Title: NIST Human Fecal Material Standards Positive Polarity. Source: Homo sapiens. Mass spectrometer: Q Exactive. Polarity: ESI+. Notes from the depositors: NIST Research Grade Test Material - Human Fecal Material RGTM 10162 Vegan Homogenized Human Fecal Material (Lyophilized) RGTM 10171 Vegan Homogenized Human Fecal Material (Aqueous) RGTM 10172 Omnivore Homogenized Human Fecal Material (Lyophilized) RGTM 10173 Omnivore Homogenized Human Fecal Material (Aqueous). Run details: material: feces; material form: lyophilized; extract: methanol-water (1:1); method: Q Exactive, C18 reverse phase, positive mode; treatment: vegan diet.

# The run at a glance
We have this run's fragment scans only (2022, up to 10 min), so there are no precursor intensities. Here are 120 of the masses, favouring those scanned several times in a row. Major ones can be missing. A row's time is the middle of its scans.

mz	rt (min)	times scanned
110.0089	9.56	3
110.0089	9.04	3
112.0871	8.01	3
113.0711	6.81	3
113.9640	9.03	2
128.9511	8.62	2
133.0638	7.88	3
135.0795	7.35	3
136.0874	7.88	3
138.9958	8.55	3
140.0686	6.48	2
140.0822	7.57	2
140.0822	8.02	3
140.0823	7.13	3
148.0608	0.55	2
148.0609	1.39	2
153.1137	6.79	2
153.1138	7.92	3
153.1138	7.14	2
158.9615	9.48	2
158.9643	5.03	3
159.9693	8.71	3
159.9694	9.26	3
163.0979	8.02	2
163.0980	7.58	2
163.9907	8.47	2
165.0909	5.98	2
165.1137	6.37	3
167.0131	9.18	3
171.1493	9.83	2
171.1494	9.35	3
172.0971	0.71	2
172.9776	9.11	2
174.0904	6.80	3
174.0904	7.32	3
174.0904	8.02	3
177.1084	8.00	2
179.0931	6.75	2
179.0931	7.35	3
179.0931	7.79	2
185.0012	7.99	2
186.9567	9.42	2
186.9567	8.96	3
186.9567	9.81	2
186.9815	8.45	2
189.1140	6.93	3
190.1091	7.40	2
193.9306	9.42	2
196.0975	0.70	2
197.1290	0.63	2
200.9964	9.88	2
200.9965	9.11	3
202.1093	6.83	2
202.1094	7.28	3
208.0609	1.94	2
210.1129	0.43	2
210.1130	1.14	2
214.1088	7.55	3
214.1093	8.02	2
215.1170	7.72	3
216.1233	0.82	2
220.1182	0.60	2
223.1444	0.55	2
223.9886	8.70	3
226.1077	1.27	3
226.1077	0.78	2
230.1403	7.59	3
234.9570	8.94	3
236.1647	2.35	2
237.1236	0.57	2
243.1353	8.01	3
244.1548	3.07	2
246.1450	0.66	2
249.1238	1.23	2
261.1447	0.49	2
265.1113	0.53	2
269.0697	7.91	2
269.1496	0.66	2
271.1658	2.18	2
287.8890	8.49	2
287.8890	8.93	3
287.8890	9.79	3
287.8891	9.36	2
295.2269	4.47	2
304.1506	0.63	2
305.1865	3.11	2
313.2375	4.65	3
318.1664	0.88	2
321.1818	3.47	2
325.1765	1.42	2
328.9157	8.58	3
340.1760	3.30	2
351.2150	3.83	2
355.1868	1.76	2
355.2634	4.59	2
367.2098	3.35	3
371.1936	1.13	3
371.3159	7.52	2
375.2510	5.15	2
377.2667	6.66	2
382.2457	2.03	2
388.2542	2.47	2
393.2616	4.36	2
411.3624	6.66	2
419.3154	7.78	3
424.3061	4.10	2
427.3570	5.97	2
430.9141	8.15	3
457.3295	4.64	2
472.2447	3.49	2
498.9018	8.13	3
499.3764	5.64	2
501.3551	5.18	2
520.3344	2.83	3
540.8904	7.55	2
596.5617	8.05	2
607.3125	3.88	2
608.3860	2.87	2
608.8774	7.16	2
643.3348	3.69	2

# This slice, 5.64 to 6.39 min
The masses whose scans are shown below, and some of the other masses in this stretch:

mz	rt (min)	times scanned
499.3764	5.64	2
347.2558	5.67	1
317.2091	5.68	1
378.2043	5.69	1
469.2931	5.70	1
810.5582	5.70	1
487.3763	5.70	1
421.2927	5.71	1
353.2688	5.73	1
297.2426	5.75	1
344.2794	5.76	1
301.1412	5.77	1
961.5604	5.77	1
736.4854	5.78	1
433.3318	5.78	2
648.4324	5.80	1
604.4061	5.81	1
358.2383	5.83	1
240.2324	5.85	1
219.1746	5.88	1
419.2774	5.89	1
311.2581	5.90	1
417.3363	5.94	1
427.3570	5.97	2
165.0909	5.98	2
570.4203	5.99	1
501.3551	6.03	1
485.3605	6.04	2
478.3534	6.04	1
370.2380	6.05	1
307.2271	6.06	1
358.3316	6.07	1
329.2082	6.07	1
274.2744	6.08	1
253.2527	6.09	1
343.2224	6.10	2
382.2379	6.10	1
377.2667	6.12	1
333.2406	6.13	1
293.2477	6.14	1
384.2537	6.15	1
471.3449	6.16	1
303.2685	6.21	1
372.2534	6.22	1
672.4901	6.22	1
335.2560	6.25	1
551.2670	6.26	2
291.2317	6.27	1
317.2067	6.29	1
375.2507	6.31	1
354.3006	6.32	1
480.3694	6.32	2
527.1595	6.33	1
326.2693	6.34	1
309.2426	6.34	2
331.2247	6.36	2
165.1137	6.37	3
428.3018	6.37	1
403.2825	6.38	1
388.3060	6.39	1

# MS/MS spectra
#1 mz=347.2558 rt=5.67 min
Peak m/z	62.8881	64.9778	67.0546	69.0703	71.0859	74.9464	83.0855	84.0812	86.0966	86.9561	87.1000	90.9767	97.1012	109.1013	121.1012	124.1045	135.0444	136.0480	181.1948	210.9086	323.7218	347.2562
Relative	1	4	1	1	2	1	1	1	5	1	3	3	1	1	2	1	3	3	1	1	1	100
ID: Fragments with one fitting formula: 121.1012 C9H13+, 109.1013 C8H13+, 97.1012 C7H13+, 86.0966 C5H12N+, 84.0812 C5H10N+, 83.0855 C6H11+, 71.0859 C5H11+, 69.0703 C5H9+, 67.0546 C5H7+. Often a marker: 86.0966 (leucine or isoleucine immonium), 84.0812 (lysine or pipecolate immonium); isomers are possible.

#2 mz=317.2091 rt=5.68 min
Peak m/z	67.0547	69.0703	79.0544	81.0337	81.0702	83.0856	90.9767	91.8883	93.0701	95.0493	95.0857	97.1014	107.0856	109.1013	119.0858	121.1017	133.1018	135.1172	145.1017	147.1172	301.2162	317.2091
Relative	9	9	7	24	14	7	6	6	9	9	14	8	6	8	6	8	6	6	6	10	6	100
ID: C18H30NaO3+; most likely C18H30O3 as [M+Na]+. No structure assigned. (p = 0.84).
Annotated peaks: 67.0547 C5H7+; 69.0703 C5H9+; 79.0544 C6H7+; 81.0337 C5H5O+; 81.0702 C6H9+; 83.0856 C6H11+; 93.0701 C7H9+; 95.0493 C6H7O+; 95.0857 C7H11+; 97.1014 C7H13+; 107.0856 C8H11+; 109.1013 C8H13+; 119.0858 C9H11+ loss of C9H19NaO3; 121.1017 C9H13+ loss of C9H17NaO3; 133.1018 C10H13+ loss of C8H17NaO3; 135.1172 C10H15+ loss of C8H15NaO3; 145.1017 C11H13+; 147.1172 C11H15+ loss of C7H15NaO3; 317.2091 C18H30NaO3+ (precursor)

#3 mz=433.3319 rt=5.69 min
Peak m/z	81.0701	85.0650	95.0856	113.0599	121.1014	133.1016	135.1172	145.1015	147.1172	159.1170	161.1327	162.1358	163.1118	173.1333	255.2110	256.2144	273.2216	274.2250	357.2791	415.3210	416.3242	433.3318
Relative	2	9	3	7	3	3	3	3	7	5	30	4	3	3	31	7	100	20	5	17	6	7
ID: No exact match. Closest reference: Tigogenin, CC1CCC2(OC1)OC1CC3C4CCC5CC(O)CCC5(C)C4CCC3(C)C1C2C ([M+H]+ 417.3363), shifted by +15.9949 (+O). Likely C27H44O4, observed as [M+H]+. The scaffold is a hypothesis.
Annotated peaks: 81.0701 C6H9+; 85.0650 C5H9O+; 95.0856 C7H11+; 121.1014 C9H13+; 133.1016 C10H13+; 135.1172 C10H15+; 145.1015 C11H13+; 147.1172 C11H15+; 159.1170 C12H15+; 161.1327 C12H17+; 163.1118 C11H15O+; 173.1333 C13H17+; 255.2110 C19H27+ loss of C8H18O4; 273.2216 C19H29O+ loss of C8H16O3; 433.3318 C27H45O4+ (precursor)

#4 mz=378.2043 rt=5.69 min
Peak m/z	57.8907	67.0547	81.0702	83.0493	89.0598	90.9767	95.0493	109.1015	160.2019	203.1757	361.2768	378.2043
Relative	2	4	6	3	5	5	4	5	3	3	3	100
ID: [M+Na]+ of C22H29NO3; a weak lead is CC(C)CNC(=O)C=CC=CC=CCCCCc1ccc2c(c1)OCO2 or something close to it. (p = 0.51). Class: Benzodioxoles. This ion alone may not settle the call.
Annotated peaks: 67.0547 C5H7+; 81.0702 C6H9+; 83.0493 C5H7O+; 95.0493 C6H7O+; 109.1015 C8H13+; 378.2043 C22H29NNaO3+ (precursor)

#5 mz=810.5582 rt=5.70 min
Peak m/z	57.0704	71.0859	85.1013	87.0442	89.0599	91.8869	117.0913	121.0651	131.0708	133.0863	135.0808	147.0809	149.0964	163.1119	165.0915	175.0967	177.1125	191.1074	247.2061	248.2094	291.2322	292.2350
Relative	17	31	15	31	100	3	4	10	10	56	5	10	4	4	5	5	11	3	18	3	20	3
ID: [M+NH4]+ of C41H76O14; a weak lead is CCCCCCCCCc1ccc(OCCOCCOCCOCCOCCOCCOCCOCCOCCOCCOCCOCCOCCO)cc1 or something close to it. (p = 0.52).
Possible structures for C41H76O14 [M+NH4]+ (probability): CCCCCCCCCc1ccc(OCCOCCOCCOCCOCCOCCOCCOCCOCCOCCOCCOCCOCCO)cc1 (23%); CCCCCCC(C)(C)c1ccc(OCCOCCOCCOCCOCCOCCOCCOCCOCCOCCOCCOCCOCCO)cc1 (5%); CCC(C)CCC(CC)c1ccc(OCCOCCOCCOCCOCCOCCOCCOCCOCCOCCOCCOCCOCCO)cc1 (5%); CCCCCC(C)(CC)c1ccc(OCCOCCOCCOCCOCCOCCOCCOCCOCCOCCOCCOCCOCCO)cc1 (3%); not listed (64%)
Annotated peaks: 57.0704 C4H9+; 71.0859 C5H11+; 85.1013 C6H13+; 87.0442 C4H7O2+; 89.0599 C4H9O2+; 117.0913 C6H13O2+; 121.0651 C8H9O+; 131.0708 C6H11O3+; 133.0863 C6H13O3+; 135.0808 C9H11O+; 147.0809 C10H11O+; 149.0964 C10H13O+; 163.1119 C11H15O+; 165.0915 C10H13O2+; 175.0967 C8H15O4+; 177.1125 C8H17O4+; 247.2061 C17H27O+; 291.2322 C19H31O2+

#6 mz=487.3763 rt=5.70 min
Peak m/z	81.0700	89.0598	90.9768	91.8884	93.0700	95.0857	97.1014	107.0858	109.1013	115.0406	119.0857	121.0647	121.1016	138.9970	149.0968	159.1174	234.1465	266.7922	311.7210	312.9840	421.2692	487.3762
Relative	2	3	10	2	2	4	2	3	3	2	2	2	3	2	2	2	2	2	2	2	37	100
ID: Fragments with one fitting formula: 159.1174 C12H15+, 121.1016 C9H13+, 109.1013 C8H13+, 107.0858 C8H11+, 95.0857 C7H11+, 89.0598 C4H9O2+, 81.0700 C6H9+.

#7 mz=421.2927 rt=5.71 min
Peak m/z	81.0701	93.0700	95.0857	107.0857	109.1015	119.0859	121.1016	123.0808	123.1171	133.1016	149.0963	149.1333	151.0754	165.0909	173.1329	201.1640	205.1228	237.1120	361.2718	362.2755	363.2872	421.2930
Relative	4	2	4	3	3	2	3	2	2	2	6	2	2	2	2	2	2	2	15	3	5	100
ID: Ion formula probably C23H42NaO5+. A better scan would help confirm this. (p = 0.78).
Possible structures for C23H42O5 [M+Na]+ (probability): 2-methoxyethyl (Z,12R)-12-acetyloxyoctadec-9-enoate, CCCCCCC(CC=CCCCCCCCC(=O)OCCOC)OC(C)=O (24%); diethyl 2,2,14,14-tetramethyl-8-oxopentadecanedioate, CCOC(=O)C(C)(C)CCCCCC(=O)CCCCCC(C)(C)C(=O)OCC (3%); not listed (73%)
Annotated peaks: 81.0701 C6H9+; 93.0700 C7H9+; 95.0857 C7H11+; 107.0857 C8H11+; 109.1015 C8H13+; 119.0859 C9H11+; 121.1016 C9H13+; 123.0808 C8H11O+; 123.1171 C9H15+; 133.1016 C10H13+; 149.0963 C10H13O+; 149.1333 C11H17+; 151.0754 C9H11O2+; 165.0909 C10H13O2+; 173.1329 C13H17+; 201.1640 C15H21+; 205.1228 C13H17O2+; 361.2718 C21H38NaO3+ loss of C2H4O2; 363.2872 C21H40NaO3+ loss of C2H2O2; 421.2930 C23H42NaO5+ (precursor)

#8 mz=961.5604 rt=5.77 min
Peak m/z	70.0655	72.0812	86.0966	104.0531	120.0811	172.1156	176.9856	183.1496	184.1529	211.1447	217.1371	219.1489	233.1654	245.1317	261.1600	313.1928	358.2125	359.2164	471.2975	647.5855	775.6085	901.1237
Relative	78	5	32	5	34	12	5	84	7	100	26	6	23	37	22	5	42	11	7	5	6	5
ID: C51H77N8O8S+; most likely C51H76N8O8S as [M+H]+. No structure assigned. (p = 0.91).
Annotated peaks: 70.0655 C4H8N+; 72.0812 C4H10N+; 86.0966 C5H12N+; 104.0531 C4H10NS+; 120.0811 C8H10N+; 172.1156 C9H18NS+; 176.9856 C5H5O5S+; 183.1496 C10H19N2O+; 217.1371 C10H21N2OS+; 219.1489 C13H19N2O+; 233.1654 C14H21N2O+; 261.1600 C15H21N2O2+; 313.1928 C12H25N8S+

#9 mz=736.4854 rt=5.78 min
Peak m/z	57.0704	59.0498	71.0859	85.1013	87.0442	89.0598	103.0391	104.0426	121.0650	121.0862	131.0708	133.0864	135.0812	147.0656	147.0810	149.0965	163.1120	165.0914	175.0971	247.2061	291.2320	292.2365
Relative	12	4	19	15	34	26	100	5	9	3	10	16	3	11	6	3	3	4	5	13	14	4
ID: C37H70NO13+; most likely C37H66O13 as [M+NH4]+. No structure assigned. (p = 0.99). Class: Phenol ethers.
Possible structures for C37H66O13 [M+NH4]+ (probability): CCCCCCCCCc1ccc(OCCOCCOCCOCCOCCOCCOCCOCCOCCOCCOCC(=O)O)cc1 (45%); CCC(C)CCC(CC)c1ccc(OCCOCCOCCOCCOCCOCCOCCOCCOCCOCCOCC(=O)O)cc1 (7%); not listed (48%)
Annotated peaks: 57.0704 C4H9+; 71.0859 C5H11+; 85.1013 C6H13+; 87.0442 C4H7O2+; 89.0598 C4H9O2+; 103.0391 C4H7O3+; 121.0650 C8H9O+; 131.0708 C6H11O3+; 133.0864 C6H13O3+; 147.0656 C6H11O4+; 147.0810 C10H11O+; 165.0914 C10H13O2+; 175.0971 C8H15O4+; 247.2061 C17H27O+; 291.2320 C19H31O2+

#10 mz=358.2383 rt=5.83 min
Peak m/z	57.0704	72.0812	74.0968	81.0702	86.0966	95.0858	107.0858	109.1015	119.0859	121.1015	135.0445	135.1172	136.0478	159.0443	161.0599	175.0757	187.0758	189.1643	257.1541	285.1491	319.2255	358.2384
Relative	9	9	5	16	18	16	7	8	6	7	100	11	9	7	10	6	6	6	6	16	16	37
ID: C22H32NO3+; most likely C22H31NO3 as [M+H]+. No structure assigned. (p = 0.95).
Possible structures for C22H31NO3 [M+H]+ (probability): CC(C)CNC(=O)C=CCCCCCCC=Cc1ccc2c(c1)OCO2 (44%); 11-(1,3-benzodioxol-5-yl)-N-butan-2-ylundeca-2,10-dienamide, CCC(C)NC(=O)C=CCCCCCCC=Cc1ccc2c(c1)OCO2 (3%); not listed (53%)
Annotated peaks: 57.0704 C4H9+; 72.0812 C4H10N+; 74.0968 C4H12N+; 81.0702 C6H9+; 86.0966 C5H12N+; 95.0858 C7H11+; 107.0858 C8H11+; 109.1015 C8H13+; 119.0859 C9H11+; 121.1015 C9H13+; 135.0445 C8H7O2+; 135.1172 C10H15+; 159.0443 C10H7O2+ loss of C12H25NO; 161.0599 C10H9O2+ loss of C12H23NO; 175.0757 C11H11O2+ loss of C11H21NO; 187.0758 C12H11O2+ loss of C10H21NO; 189.1643 C14H21+ loss of C8H11NO3; 257.1541 C17H21O2+ loss of C5H11NO; 285.1491 C18H21O3+ loss of C4H11N; 358.2384 C22H32NO3+ (precursor)

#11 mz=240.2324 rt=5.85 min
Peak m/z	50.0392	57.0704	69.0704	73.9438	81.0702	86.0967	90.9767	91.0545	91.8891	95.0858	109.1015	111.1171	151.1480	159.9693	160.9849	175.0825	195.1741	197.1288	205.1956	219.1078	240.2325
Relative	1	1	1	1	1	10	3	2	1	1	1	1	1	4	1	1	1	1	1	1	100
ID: Ion formula probably C15H30NO+. (p = 0.84).
Annotated peaks: 57.0704 C4H9+ loss of C11H21NO; 69.0704 C5H9+ loss of C10H21NO; 81.0702 C6H9+ loss of C9H21NO; 86.0967 C5H12N+ loss of C10H18O; 91.0545 C7H7+; 95.0858 C7H11+ loss of C8H19NO; 109.1015 C8H13+ loss of C7H17NO; 111.1171 C8H15+ loss of C7H15NO; 151.1480 C11H19+ loss of C4H11NO; 195.1741 C13H23O+ loss of C2H7N; 205.1956 C15H25+ loss of H2O + NH3; 240.2325 C15H30NO+ (precursor)

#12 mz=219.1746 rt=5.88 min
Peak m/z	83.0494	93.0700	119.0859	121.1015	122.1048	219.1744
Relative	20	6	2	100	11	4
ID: Composition C15H23O+; not identified further. (p = 1.00). Class: Prenol lipids.
Annotated peaks: 83.0494 C5H7O+ loss of C10H16; 93.0700 C7H9+ loss of C8H14O; 121.1015 C9H13+ loss of C6H10O; 219.1744 C15H23O+ (precursor)

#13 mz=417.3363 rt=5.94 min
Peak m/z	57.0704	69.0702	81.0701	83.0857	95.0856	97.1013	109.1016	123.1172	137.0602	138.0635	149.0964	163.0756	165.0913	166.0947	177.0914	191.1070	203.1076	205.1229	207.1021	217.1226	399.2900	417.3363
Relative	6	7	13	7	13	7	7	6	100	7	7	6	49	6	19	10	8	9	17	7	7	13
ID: Composition C27H45O3+; not identified further. (p = 0.99).
Annotated peaks: 57.0704 C4H9+; 69.0702 C5H9+; 81.0701 C6H9+; 83.0857 C6H11+; 95.0856 C7H11+; 97.1013 C7H13+; 109.1016 C8H13+; 123.1172 C9H15+; 137.0602 C8H9O2+; 149.0964 C10H13O+; 163.0756 C10H11O2+; 165.0913 C10H13O2+; 177.0914 C11H13O2+; 191.1070 C12H15O2+; 203.1076 C13H15O2+; 205.1229 C13H17O2+; 207.1021 C12H15O3+; 217.1226 C14H17O2+; 417.3363 C27H45O3+ (precursor)

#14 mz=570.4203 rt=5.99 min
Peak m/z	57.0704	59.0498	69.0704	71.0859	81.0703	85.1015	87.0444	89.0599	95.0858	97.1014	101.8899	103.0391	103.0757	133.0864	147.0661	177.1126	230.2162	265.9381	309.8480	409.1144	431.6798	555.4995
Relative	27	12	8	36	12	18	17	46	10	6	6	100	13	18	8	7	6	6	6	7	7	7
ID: [M+NH4]+ of C28H56O10; a weak lead is CCCCCCCCCCCCOCCOCCOCCOCCOCCOCCOCCOCC(=O)O or something close to it. (p = 0.52).
Annotated peaks: 57.0704 C4H9+; 59.0498 C3H7O+; 69.0704 C5H9+; 71.0859 C5H11+; 81.0703 C6H9+; 85.1015 C6H13+; 87.0444 C4H7O2+; 89.0599 C4H9O2+; 95.0858 C7H11+; 97.1014 C7H13+; 103.0391 C4H7O3+; 103.0757 C5H11O2+; 133.0864 C6H13O3+; 147.0661 C6H11O4+; 177.1126 C8H17O4+

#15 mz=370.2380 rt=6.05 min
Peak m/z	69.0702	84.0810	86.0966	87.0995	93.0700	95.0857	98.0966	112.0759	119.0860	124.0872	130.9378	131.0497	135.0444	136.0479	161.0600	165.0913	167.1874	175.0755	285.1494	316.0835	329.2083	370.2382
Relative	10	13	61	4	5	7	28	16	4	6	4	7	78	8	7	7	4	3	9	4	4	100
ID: C23H32NO3+; most likely C23H31NO3 as [M+H]+. No structure assigned. (p = 0.97).
Possible structures for C23H31NO3 [M+H]+ (probability): O=C(C=CCCCCCCC=Cc1ccc2c(c1)OCO2)N1CCCCC1 (47%); not listed (53%)
Annotated peaks: 69.0702 C5H9+; 84.0810 C5H10N+; 86.0966 C5H12N+; 93.0700 C7H9+; 95.0857 C7H11+; 98.0966 C6H12N+; 112.0759 C6H10NO+; 119.0860 C9H11+; 131.0497 C9H7O+; 135.0444 C8H7O2+; 161.0600 C10H9O2+; 165.0913 C10H13O2+; 175.0755 C11H11O2+ loss of C12H21NO; 285.1494 C18H21O3+ loss of C5H11N; 370.2382 C23H32NO3+ (precursor)

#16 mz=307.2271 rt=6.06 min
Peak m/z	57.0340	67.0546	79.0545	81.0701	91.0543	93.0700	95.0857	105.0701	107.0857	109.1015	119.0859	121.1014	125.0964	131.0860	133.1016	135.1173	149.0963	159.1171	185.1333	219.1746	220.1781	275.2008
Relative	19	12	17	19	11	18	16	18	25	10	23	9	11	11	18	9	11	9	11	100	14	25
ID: Composition C19H31O3+; not identified further. (p = 1.00).
Annotated peaks: 57.0340 C3H5O+; 67.0546 C5H7+; 79.0545 C6H7+; 81.0701 C6H9+; 91.0543 C7H7+; 93.0700 C7H9+; 95.0857 C7H11+; 105.0701 C8H9+; 107.0857 C8H11+; 109.1015 C8H13+ loss of C11H18O3; 119.0859 C9H11+ loss of C10H20O3; 121.1014 C9H13+ loss of C10H18O3; 125.0964 C8H13O+ loss of C11H18O2; 131.0860 C10H11+ loss of C9H20O3; 133.1016 C10H13+ loss of C9H18O3; 135.1173 C10H15+ loss of C9H16O3; 149.0963 C10H13O+ loss of C9H18O2; 159.1171 C12H15+ loss of C7H16O3; 219.1746 C15H23O+ loss of C4H8O2; 275.2008 C18H27O2+ loss of CH4O

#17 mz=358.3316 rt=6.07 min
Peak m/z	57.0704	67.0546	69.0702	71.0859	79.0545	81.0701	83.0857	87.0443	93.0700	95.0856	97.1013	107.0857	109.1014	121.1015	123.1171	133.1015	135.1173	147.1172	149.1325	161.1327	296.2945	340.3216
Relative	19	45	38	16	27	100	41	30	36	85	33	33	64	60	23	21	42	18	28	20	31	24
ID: Composition C21H44NO3+; not identified further. (p = 0.92).
Annotated peaks: 57.0704 C4H9+; 67.0546 C5H7+; 69.0702 C5H9+; 71.0859 C5H11+; 79.0545 C6H7+; 81.0701 C6H9+; 83.0857 C6H11+; 87.0443 C4H7O2+; 93.0700 C7H9+; 95.0856 C7H11+; 97.1013 C7H13+; 107.0857 C8H11+; 109.1014 C8H13+; 121.1015 C9H13+; 123.1171 C9H15+; 133.1015 C10H13+; 135.1173 C10H15+; 147.1172 C11H15+; 149.1325 C11H17+; 161.1327 C12H17+; 296.2945 C19H38NO+ loss of C2H6O2; 340.3216 C21H42NO2+ loss of H2O

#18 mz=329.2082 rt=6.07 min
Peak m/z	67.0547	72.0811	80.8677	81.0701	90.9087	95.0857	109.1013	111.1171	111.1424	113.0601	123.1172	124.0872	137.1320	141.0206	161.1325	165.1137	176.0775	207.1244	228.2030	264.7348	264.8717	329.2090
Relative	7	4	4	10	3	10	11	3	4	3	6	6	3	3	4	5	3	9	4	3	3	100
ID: Composition C19H30NaO3+; not identified further. This ion alone may not settle the call. (p = 0.97).
Annotated peaks: 67.0547 C5H7+; 81.0701 C6H9+; 95.0857 C7H11+; 109.1013 C8H13+; 111.1171 C8H15+; 113.0601 C6H9O2+; 123.1172 C9H15+; 137.1320 C10H17+ loss of C9H13NaO3; 161.1325 C12H17+ loss of C7H13NaO3; 329.2090 C19H30NaO3+ (precursor)

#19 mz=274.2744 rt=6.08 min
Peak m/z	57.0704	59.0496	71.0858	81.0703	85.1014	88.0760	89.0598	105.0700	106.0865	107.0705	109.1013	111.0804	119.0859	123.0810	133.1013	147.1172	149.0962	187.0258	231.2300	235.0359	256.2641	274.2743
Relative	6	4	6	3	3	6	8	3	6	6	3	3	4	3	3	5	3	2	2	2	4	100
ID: Composition C16H36NO2+; not identified further. (p = 1.00).
Annotated peaks: 57.0704 C4H9+; 59.0496 C3H7O+; 71.0858 C5H11+; 81.0703 C6H9+; 85.1014 C6H13+ loss of C10H23NO2; 109.1013 C8H13+; 111.0804 C7H11O+; 256.2641 C16H34NO+ loss of H2O; 274.2743 C16H36NO2+ (precursor)

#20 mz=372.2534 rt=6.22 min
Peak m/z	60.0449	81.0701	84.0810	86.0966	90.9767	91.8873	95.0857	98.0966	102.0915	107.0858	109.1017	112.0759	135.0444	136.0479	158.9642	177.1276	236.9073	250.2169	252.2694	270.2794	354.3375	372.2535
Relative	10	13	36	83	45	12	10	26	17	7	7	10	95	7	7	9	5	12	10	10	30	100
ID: C23H34NO3+; most likely C23H33NO3 as [M+H]+. No structure assigned. (p = 0.97).
Possible structures for C23H33NO3 [M+H]+ (probability): 11-(1,3-benzodioxol-5-yl)-1-piperidin-1-ylundec-10-en-1-one, O=C(CCCCCCCCC=Cc1ccc2c(c1)OCO2)N1CCCCC1 (in silico) (18%); not listed (82%)
Annotated peaks: 60.0449 C2H6NO+; 81.0701 C6H9+; 84.0810 C5H10N+; 86.0966 C5H12N+; 95.0857 C7H11+; 98.0966 C6H12N+; 102.0915 C5H12NO+; 107.0858 C8H11+; 109.1017 C8H13+; 112.0759 C6H10NO+; 135.0444 C8H7O2+; 177.1276 C12H17O+ loss of C11H17NO2; 250.2169 C16H28NO+ loss of C7H6O2; 372.2535 C23H34NO3+ (precursor)

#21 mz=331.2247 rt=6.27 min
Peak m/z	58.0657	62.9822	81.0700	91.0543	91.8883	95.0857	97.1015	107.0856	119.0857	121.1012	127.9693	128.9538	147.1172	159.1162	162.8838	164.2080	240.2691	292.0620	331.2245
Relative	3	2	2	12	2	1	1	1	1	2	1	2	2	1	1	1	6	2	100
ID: A weak lead: FA 18:3;O methyl ester, C19H32O3, [M+Na]+. This ion alone may not settle the call. (p = 0.60).
Annotated peaks: 81.0700 C6H9+; 91.0543 C7H7+; 95.0857 C7H11+; 97.1015 C7H13+; 107.0856 C8H11+; 119.0857 C9H11+; 121.1012 C9H13+; 147.1172 C11H15+ loss of C8H17NaO3; 159.1162 C12H15+; 331.2245 C19H32NaO3+ (precursor)

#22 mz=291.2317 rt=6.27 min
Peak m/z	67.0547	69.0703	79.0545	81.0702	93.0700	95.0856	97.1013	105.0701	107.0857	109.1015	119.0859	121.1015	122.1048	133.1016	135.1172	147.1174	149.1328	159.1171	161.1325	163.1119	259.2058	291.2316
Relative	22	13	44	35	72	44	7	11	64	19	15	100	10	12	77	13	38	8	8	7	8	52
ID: Composition C19H31O2+; not identified further. (p = 1.00). Class: Fatty Acyls.
Annotated peaks: 67.0547 C5H7+; 69.0703 C5H9+; 79.0545 C6H7+; 81.0702 C6H9+; 93.0700 C7H9+ loss of C12H22O2; 95.0856 C7H11+ loss of C12H20O2; 97.1013 C7H13+ loss of C12H18O2; 105.0701 C8H9+ loss of C11H22O2; 107.0857 C8H11+ loss of C11H20O2; 109.1015 C8H13+ loss of C11H18O2; 119.0859 C9H11+ loss of C10H20O2; 121.1015 C9H13+ loss of C10H18O2; 133.1016 C10H13+ loss of C9H18O2; 135.1172 C10H15+ loss of C9H16O2; 147.1174 C11H15+ loss of C8H16O2; 149.1328 C11H17+ loss of C8H14O2; 159.1171 C12H15+ loss of C7H16O2; 161.1325 C12H17+ loss of C7H14O2; 163.1119 C11H15O+ loss of C8H16O; 259.2058 C18H27O+ loss of CH4O; 291.2316 C19H31O2+ (precursor)

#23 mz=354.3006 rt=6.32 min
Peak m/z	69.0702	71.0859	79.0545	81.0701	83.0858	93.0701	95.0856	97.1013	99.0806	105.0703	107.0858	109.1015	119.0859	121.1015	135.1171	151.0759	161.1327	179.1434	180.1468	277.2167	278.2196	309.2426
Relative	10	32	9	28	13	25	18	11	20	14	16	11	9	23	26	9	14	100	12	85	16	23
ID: Composition C21H40NO3+; not identified further. (p = 1.00).
Annotated peaks: 69.0702 C5H9+; 71.0859 C5H11+; 79.0545 C6H7+; 81.0701 C6H9+; 83.0858 C6H11+; 93.0701 C7H9+; 95.0856 C7H11+; 97.1013 C7H13+; 99.0806 C6H11O+; 105.0703 C8H9+; 107.0858 C8H11+; 109.1015 C8H13+; 119.0859 C9H11+; 121.1015 C9H13+; 135.1171 C10H15+; 151.0759 C9H11O2+; 161.1327 C12H17+; 179.1434 C12H19O+ loss of C9H21NO2; 277.2167 C18H29O2+; 309.2426 C19H33O3+ loss of C2H7N

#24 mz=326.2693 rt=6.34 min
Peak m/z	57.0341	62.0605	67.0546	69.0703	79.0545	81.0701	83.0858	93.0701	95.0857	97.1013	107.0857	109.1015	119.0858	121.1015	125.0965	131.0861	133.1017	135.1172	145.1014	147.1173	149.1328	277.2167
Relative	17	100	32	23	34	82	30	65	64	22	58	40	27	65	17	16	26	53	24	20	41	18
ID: Elutes with scan 21, and together they fit one molecule, C19H32O3, as [M+Na]+ there and [M+NH4]+ here. So this ion is probably C19H36NO3+.
Annotated peaks: 57.0341 C3H5O+; 62.0605 C2H8NO+; 67.0546 C5H7+; 69.0703 C5H9+; 79.0545 C6H7+; 81.0701 C6H9+; 83.0858 C6H11+; 93.0701 C7H9+; 95.0857 C7H11+; 97.1013 C7H13+; 107.0857 C8H11+; 109.1015 C8H13+; 119.0858 C9H11+; 121.1015 C9H13+; 125.0965 C8H13O+; 131.0861 C10H11+; 133.1017 C10H13+; 135.1172 C10H15+ loss of C9H21NO3; 145.1014 C11H13+; 147.1173 C11H15+; 149.1328 C11H17+ loss of C8H19NO3; 277.2167 C18H29O2+

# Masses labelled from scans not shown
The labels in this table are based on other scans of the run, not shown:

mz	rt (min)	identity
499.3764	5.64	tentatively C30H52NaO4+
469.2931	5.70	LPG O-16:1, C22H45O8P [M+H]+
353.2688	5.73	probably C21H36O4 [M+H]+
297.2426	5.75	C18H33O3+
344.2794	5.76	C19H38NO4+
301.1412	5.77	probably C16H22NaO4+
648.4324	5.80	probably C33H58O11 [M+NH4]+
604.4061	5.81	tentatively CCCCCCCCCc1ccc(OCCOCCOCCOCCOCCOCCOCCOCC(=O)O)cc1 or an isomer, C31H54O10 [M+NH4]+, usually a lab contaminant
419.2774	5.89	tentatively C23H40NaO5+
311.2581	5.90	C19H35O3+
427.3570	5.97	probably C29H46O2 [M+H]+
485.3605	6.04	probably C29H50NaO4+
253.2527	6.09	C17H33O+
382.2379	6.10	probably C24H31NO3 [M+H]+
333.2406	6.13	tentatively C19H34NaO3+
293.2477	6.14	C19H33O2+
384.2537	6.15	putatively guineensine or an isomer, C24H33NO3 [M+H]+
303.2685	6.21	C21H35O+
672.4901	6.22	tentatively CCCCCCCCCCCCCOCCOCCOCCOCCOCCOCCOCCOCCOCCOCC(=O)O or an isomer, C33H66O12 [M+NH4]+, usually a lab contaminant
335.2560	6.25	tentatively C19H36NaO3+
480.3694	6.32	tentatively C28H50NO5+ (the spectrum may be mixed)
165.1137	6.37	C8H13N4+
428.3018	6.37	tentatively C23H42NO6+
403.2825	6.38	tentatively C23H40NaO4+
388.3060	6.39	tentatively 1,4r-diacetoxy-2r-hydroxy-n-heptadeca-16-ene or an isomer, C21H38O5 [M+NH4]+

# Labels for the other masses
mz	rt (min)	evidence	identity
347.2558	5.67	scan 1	unknown
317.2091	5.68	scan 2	probably C18H30O3 [M+Na]+
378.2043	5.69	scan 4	tentatively CC(C)CNC(=O)C=CC=CC=CCCCCc1ccc2c(c1)OCO2 or an isomer, C22H29NO3 [M+Na]+
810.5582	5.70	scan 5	tentatively CCCCCCCCCc1ccc(OCCOCCOCCOCCOCCOCCOCCOCCOCCOCCOCCOCCOCCO)cc1 or an isomer, C41H76O14 [M+NH4]+, usually a lab contaminant
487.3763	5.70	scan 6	unknown
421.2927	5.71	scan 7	tentatively C23H42NaO5+
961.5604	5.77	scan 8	probably C51H76N8O8S [M+H]+
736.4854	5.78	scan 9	probably C37H66O13 [M+NH4]+
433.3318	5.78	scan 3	probably C27H44O4 [M+H]+
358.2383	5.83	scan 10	probably C22H31NO3 [M+H]+
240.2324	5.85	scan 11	tentatively C15H30NO+
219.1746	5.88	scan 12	C15H23O+
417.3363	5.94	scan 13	C27H45O3+
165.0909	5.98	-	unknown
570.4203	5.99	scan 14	tentatively CCCCCCCCCCCCOCCOCCOCCOCCOCCOCCOCCOCC(=O)O or an isomer, C28H56O10 [M+NH4]+, usually a lab contaminant
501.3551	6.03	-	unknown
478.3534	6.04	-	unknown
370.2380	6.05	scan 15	probably C23H31NO3 [M+H]+
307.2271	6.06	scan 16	C19H31O3+
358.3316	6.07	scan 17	C21H44NO3+
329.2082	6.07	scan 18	probably C19H30NaO3+
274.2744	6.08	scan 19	C16H36NO2+
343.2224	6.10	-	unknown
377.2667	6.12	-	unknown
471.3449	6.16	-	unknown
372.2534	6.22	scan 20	probably C23H33NO3 [M+H]+
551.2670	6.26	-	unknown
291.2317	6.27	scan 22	C19H31O2+
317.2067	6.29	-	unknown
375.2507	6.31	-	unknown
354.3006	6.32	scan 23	C21H40NO3+
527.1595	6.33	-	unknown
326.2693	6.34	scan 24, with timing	probably [M+NH4]+ of the molecule that gives 331.2247 (tentatively FA 18:3;O methyl ester)
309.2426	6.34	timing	probably [M+H]+ of the molecule that gives 331.2247 (tentatively FA 18:3;O methyl ester)
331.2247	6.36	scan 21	tentatively FA 18:3;O methyl ester, C19H32O3 [M+Na]+

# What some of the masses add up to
- At 6.36 min, 3 masses probably come from one molecule, tentatively FA 18:3;O methyl ester (C19H32O3): 331.2247 [M+Na]+, 309.2426 [M+H]+ and 326.2693 [M+NH4]+.